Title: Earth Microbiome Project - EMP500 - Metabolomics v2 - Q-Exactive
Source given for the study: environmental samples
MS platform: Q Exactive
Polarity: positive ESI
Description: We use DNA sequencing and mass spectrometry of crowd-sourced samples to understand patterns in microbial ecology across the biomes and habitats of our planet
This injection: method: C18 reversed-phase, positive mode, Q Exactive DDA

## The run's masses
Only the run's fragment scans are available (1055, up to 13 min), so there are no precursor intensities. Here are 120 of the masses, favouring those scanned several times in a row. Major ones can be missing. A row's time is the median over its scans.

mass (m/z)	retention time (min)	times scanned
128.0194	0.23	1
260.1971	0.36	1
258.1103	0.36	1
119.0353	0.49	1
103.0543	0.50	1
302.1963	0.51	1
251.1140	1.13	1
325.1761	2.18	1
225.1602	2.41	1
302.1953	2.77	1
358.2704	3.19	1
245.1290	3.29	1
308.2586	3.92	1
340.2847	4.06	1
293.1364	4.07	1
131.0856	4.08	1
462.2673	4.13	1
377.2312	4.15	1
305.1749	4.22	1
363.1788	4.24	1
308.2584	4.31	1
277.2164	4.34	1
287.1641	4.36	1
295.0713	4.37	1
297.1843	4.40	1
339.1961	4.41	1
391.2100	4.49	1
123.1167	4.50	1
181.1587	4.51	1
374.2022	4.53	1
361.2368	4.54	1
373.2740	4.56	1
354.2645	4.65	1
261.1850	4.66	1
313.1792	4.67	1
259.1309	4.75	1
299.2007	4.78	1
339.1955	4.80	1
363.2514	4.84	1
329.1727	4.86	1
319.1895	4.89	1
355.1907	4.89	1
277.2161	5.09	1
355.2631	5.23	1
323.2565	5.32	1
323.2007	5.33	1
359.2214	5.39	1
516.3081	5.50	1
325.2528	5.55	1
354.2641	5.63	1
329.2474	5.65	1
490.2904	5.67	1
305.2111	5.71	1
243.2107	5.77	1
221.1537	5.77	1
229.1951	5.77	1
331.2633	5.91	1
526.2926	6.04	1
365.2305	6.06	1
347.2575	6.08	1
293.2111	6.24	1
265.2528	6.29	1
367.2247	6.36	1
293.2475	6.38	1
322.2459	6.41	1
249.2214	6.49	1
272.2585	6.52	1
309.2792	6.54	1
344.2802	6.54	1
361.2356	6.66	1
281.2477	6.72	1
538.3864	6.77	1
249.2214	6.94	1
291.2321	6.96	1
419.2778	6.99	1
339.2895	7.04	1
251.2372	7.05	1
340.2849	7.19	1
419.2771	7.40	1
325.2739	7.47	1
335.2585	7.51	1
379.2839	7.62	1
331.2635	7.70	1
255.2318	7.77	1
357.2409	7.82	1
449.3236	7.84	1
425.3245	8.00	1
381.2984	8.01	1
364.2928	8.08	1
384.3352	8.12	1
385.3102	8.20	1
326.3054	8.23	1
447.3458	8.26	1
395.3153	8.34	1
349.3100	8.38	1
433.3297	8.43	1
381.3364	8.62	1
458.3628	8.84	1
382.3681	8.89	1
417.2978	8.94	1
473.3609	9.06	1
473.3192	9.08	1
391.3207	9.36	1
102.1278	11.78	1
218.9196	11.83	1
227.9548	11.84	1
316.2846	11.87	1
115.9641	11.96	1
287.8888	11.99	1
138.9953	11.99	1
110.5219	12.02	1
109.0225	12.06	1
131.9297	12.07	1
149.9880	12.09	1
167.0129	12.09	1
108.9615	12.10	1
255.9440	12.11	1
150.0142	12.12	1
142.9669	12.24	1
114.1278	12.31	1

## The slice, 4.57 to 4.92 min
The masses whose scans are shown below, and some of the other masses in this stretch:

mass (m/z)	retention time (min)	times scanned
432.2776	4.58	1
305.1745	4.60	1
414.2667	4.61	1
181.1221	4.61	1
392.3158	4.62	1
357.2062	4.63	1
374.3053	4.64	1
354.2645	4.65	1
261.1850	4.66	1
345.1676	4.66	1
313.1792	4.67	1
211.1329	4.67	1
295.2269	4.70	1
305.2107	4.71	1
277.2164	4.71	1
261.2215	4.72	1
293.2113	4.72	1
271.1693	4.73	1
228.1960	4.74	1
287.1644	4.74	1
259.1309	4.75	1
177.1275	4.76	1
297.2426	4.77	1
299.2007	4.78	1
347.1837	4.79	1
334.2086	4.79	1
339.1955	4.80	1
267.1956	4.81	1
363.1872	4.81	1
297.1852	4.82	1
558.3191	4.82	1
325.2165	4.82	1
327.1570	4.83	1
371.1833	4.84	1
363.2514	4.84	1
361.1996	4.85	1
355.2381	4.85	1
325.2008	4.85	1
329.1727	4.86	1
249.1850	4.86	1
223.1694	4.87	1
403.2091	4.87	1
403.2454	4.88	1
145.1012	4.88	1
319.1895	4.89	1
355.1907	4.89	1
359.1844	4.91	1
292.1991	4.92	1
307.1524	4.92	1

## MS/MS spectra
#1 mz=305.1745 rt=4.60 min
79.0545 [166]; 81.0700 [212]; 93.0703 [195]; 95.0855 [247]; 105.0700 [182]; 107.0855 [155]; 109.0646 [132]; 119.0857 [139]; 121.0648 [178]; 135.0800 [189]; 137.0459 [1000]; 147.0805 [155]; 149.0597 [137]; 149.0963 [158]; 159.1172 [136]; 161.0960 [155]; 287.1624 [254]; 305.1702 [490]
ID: Mass differences fit C6H10O4 to 159.1172. Ion formula probably C18H25O4+. Confidence 0.54.

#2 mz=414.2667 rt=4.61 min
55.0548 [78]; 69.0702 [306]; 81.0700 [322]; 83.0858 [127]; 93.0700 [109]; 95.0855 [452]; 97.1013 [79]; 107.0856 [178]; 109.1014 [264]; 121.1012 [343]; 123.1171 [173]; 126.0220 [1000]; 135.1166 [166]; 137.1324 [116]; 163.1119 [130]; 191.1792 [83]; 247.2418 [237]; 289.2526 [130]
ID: Tentatively the lipid FA 20:3 amide of taurine (C22H39NO4S, [M+H]+). Confidence 0.92.

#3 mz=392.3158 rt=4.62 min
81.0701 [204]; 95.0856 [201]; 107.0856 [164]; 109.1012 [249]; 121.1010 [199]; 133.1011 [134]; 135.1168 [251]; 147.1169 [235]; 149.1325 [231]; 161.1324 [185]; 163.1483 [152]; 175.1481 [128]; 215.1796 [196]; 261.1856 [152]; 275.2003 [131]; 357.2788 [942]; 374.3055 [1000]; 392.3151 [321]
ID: Mass differences fit H2O to 374.3055, H2O + NH3 to 357.2788. Tentatively CC(CCC(=O)O)C1CCC2C3C(O)CC4CC(N)CCC4(C)C3CCC12C or a related isomer (C24H41NO3, [M+H]+). Confidence 0.51. Class: Steroids and steroid derivatives.
Ranked candidates for C24H41NO3 [M+H]+: CC(CCC(=O)O)C1CCC2C3C(O)CC4CC(N)CCC4(C)C3CCC12C 12%; CC(CCC(=O)O)C1CCC2C3CCC4CC(N)CCC4(C)C3CC(O)C12C 8%; something else 80%

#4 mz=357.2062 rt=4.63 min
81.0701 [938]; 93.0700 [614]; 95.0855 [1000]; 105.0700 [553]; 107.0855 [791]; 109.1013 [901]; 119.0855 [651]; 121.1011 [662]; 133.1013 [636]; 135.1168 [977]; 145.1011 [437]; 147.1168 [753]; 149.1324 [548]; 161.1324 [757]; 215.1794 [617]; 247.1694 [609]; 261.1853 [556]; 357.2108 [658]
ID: Ion formula C22H29O4+; adduct and structure open. A better scan would help confirm this. Confidence 0.98.

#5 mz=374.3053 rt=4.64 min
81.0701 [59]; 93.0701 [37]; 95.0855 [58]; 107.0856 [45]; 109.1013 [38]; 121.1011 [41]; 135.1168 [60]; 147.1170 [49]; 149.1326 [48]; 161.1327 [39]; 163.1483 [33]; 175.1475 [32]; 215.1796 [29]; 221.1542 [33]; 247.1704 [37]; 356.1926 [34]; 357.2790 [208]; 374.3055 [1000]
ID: Appears at about the same time as scan 3, and together they fit one molecule, C24H41NO3, as [M+H]+ there and [M+H-H2O]+ here. The ion is then C24H40NO2+.

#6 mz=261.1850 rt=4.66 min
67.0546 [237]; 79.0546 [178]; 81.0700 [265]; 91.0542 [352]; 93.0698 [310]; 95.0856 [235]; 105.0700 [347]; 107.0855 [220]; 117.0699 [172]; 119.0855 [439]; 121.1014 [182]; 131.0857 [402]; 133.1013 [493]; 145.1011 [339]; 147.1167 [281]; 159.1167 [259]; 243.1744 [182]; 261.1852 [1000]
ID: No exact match. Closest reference: FA 20:4;O ([M+H-H2O]+ 303.2319), shifted by -42.0470 (-C3H6). (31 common, 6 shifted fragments) Ion formula C17H25O2+. The link is tentative.

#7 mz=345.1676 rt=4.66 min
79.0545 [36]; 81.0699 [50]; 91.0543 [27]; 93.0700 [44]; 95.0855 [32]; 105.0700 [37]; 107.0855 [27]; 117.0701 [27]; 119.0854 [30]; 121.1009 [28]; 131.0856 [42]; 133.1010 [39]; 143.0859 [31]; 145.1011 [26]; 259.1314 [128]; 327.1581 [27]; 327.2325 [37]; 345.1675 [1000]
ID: Ion formula C18H26NaO5+; adduct and structure open. Another ion of the same compound would help confirm this. Confidence 0.93.

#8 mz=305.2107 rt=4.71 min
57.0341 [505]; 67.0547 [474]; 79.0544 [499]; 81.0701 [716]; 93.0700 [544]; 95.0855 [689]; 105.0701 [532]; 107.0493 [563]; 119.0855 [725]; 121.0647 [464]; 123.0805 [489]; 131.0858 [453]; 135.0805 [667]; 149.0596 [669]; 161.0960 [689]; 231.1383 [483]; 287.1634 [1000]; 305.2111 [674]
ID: Ion formula C19H29O3+; adduct and structure open. Confidence 0.96.
Ranked candidates for C19H28O3 [M+H]+: methyl 12-hexa-1,3-dienoxydodeca-6,9,11-trienoate, CCC=CC=COC=CC=CCC=CCCCCC(=O)OC 10%; something else 90%

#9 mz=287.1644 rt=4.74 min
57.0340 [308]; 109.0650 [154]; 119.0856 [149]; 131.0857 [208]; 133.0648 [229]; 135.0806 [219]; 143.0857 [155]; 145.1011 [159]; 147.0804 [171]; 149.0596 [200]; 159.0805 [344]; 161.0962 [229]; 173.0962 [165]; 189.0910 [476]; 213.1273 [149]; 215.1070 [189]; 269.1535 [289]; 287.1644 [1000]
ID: Ion formula C18H23O3+; adduct and structure open. Confidence 1.00.

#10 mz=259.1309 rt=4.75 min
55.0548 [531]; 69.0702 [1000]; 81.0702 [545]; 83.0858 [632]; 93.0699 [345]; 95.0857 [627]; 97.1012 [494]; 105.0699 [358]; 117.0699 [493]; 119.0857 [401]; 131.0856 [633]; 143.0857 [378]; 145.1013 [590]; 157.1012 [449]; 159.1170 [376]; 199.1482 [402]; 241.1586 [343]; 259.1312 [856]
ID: Ion formula probably C14H20NaO3+. Another ion of the same compound would help confirm this. Confidence 0.77.

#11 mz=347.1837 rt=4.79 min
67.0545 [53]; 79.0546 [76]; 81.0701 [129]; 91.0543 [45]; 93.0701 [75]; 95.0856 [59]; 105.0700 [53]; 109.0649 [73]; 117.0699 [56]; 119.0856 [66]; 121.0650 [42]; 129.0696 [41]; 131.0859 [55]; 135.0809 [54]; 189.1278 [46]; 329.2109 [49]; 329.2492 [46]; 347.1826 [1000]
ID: Ion formula probably C18H28NaO5+. Another ion of the same compound would help confirm this. Confidence 0.85.

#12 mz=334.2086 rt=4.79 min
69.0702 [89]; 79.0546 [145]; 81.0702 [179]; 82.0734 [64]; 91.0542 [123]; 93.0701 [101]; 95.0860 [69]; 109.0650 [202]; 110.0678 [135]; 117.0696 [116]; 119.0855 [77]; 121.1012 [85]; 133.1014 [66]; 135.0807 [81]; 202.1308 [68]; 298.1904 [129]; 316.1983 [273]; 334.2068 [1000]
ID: Mass differences fit H2O to 316.1983. Low-mass fragments fit 117.0696 C9H9+, 109.0650 C7H9O+, 91.0542 C7H7+, 81.0702 C6H9+, 79.0546 C6H7+. Possible markers: 91.0542 (benzyl or tropylium).

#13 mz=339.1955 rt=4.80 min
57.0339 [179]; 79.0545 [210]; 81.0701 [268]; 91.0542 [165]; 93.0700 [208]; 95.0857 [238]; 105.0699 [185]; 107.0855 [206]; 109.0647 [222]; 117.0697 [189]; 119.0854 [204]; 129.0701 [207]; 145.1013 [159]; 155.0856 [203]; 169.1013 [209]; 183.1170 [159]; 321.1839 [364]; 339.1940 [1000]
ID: Mass differences fit H2O to 321.1839. Ion formula C22H27O3+; adduct and structure open. Confidence 0.99.

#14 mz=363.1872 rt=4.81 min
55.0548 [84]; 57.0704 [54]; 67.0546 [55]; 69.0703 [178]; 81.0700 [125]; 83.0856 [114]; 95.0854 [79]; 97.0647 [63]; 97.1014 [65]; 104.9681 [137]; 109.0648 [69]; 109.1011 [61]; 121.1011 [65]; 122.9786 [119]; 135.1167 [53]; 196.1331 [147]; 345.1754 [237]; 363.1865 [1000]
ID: Low-mass fragments fit 109.0648 C7H9O+, 95.0854 C7H11+, 83.0856 C6H11+, 81.0700 C6H9+, 69.0703 C5H9+.

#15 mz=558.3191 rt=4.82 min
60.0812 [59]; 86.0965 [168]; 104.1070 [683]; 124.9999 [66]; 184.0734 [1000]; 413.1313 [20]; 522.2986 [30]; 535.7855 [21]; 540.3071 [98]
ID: Tentatively the lipid LPC 20:5;O (C28H48NO8P, [M+H]+). Confidence 0.67.

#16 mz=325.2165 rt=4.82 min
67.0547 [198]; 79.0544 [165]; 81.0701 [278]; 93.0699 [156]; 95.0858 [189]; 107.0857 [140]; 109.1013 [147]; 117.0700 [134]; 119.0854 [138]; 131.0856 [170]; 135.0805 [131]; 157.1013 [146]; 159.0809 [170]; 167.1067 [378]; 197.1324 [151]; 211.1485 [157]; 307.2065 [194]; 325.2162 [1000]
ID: Ion formula C22H29O2+; adduct and structure open. Confidence 1.00.

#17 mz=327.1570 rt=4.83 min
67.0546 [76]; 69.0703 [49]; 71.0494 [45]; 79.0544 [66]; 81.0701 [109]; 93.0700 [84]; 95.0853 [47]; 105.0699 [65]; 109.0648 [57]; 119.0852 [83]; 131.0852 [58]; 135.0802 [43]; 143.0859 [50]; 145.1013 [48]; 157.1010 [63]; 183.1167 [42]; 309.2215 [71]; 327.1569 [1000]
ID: Ion formula probably C18H24NaO4+. Confidence 0.54.

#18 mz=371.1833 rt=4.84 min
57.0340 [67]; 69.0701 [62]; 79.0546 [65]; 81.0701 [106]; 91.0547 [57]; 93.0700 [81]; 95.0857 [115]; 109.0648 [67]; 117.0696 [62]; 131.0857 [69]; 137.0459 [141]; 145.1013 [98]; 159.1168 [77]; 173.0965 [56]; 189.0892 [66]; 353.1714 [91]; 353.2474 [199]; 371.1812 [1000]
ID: Low-mass fragments fit 159.1168 C12H15+, 137.0459 C5H5N4O+, 95.0857 C7H11+, 93.0700 C7H9+, 81.0701 C6H9+.

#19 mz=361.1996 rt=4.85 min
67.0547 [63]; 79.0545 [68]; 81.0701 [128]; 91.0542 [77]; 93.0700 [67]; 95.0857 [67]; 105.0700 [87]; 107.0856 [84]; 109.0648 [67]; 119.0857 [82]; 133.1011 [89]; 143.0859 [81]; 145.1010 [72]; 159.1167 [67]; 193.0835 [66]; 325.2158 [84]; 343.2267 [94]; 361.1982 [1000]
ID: Low-mass fragments fit 143.0859 C11H11+, 119.0857 C9H11+, 107.0856 C8H11+, 105.0700 C8H9+, 81.0701 C6H9+.

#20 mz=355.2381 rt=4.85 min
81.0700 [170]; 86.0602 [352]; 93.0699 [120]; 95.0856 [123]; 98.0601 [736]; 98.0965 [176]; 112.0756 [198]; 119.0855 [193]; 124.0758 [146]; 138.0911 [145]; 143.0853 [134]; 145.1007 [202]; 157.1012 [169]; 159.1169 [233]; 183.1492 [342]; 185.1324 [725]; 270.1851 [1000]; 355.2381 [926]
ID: Ion formula probably C22H31N2O2+. Confidence 0.82.

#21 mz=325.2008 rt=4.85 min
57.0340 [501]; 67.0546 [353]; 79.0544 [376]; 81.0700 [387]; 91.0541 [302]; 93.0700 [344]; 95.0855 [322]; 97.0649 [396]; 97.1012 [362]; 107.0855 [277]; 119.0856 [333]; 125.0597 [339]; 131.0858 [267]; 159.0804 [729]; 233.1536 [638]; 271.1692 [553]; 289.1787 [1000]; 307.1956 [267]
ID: Mass differences fit 2 H2O to 289.1787, 3 H2O to 271.1692. Ion formula C18H29O5+; adduct and structure open. A better scan would help confirm this. Confidence 0.95.

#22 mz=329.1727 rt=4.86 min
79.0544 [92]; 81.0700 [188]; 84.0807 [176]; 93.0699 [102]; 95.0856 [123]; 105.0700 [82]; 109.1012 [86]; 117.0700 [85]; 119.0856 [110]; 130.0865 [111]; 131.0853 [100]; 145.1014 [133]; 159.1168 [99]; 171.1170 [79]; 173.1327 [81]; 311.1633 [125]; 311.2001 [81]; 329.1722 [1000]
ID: Mass differences fit H2O to 311.1633. Low-mass fragments fit 130.0865 C6H12NO2+, 119.0856 C9H11+, 95.0856 C7H11+, 84.0807 C5H10N+, 81.0700 C6H9+. Possible markers: 84.0807 (lysine or pipecolate immonium).

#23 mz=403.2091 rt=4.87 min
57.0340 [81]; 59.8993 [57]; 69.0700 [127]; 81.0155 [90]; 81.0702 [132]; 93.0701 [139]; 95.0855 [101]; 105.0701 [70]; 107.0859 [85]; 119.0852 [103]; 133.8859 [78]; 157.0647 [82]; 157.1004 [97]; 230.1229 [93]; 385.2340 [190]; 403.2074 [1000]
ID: Ion formula probably C21H32NaO6+. A better scan would help confirm this. Confidence 0.72.

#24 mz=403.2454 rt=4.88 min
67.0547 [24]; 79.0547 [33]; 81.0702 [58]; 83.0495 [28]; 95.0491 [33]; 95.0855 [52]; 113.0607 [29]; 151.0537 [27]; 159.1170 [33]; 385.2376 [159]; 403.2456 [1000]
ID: Ion formula C22H36NaO5+; adduct and structure open. Confidence 1.00.

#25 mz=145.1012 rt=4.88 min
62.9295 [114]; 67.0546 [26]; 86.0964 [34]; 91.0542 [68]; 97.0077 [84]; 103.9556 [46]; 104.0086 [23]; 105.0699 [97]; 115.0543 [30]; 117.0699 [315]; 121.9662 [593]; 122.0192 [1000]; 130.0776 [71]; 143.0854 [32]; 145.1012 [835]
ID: Mass differences fit C2H4 to 117.0699. Ion formula C11H13+; adduct and structure open. A better scan would help confirm this. Much of the strong signal is not assigned to this ion.

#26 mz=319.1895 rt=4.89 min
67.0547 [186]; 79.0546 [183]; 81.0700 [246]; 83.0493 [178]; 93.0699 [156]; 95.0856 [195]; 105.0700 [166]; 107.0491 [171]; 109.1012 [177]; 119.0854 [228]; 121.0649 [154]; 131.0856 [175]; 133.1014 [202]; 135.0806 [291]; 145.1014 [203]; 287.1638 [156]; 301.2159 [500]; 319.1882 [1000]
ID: Mass differences fit CH4O to 287.1638. Ion formula probably C17H28NaO4+. Confidence 0.50.

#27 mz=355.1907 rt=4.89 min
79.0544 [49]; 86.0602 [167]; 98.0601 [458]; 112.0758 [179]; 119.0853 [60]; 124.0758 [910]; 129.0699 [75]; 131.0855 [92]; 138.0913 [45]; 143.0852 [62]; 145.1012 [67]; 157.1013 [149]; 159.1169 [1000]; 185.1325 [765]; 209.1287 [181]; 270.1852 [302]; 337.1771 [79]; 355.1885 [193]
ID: Ion formula C22H27O4+; adduct and structure open. A better scan would help confirm this.

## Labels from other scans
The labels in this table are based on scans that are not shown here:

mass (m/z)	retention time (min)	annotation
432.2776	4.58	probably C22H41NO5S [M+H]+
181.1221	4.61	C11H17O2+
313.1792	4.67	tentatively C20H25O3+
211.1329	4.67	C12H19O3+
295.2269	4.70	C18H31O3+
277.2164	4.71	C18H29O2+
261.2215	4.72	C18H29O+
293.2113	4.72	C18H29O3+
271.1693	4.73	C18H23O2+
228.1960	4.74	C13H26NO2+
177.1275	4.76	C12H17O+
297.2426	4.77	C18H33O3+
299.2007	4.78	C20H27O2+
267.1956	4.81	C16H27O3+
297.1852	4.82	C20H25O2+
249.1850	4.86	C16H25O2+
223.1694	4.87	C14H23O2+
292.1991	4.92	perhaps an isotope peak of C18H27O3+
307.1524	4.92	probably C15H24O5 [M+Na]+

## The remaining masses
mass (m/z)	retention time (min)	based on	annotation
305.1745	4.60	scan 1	tentatively C18H25O4+
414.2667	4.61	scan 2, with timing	tentatively FA 20:3 amide of taurine, C22H39NO4S [M+H]+, though it may just be [M+H-H2O]+ of the molecule that gives 432.2776 (C22H41NO5S)
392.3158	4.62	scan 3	tentatively CC(CCC(=O)O)C1CCC2C3C(O)CC4CC(N)CCC4(C)C3CCC12C or an isomer, C24H41NO3 [M+H]+
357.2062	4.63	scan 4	probably C22H29O4+
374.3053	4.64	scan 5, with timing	probably [M+H-H2O]+ of the molecule that gives 392.3158 (C24H41NO3)
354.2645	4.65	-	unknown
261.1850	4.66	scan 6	C17H25O2+
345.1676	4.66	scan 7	probably C18H26NaO5+
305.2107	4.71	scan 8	C19H29O3+
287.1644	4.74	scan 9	C18H23O3+
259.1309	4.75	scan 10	tentatively C14H20NaO3+
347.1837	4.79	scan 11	tentatively C18H28NaO5+
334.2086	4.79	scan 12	unknown
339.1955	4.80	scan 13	C22H27O3+
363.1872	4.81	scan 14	unknown
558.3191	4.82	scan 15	tentatively LPC 20:5;O, C28H48NO8P [M+H]+
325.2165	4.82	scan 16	C22H29O2+
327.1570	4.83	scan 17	tentatively C18H24NaO4+
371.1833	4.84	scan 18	unknown
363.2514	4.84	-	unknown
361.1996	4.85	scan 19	unknown
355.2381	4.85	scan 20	tentatively C22H31N2O2+
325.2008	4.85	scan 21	probably C18H29O5+
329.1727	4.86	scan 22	unknown
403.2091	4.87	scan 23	tentatively C21H32NaO6+
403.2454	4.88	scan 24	C22H36NaO5+
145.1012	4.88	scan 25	probably C11H13+ (the spectrum may be mixed)
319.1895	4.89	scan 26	tentatively C17H28NaO4+
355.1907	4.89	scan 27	probably C22H27O4+
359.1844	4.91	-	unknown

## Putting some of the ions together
- At 4.62 min, 2 masses probably come from one molecule, tentatively CC(CCC(=O)O)C1CCC2C3C(O)CC4CC(N)CCC4(C)C3CCC12C or an isomer (C24H41NO3): 392.3158 [M+H]+ and 374.3053 [M+H-H2O]+.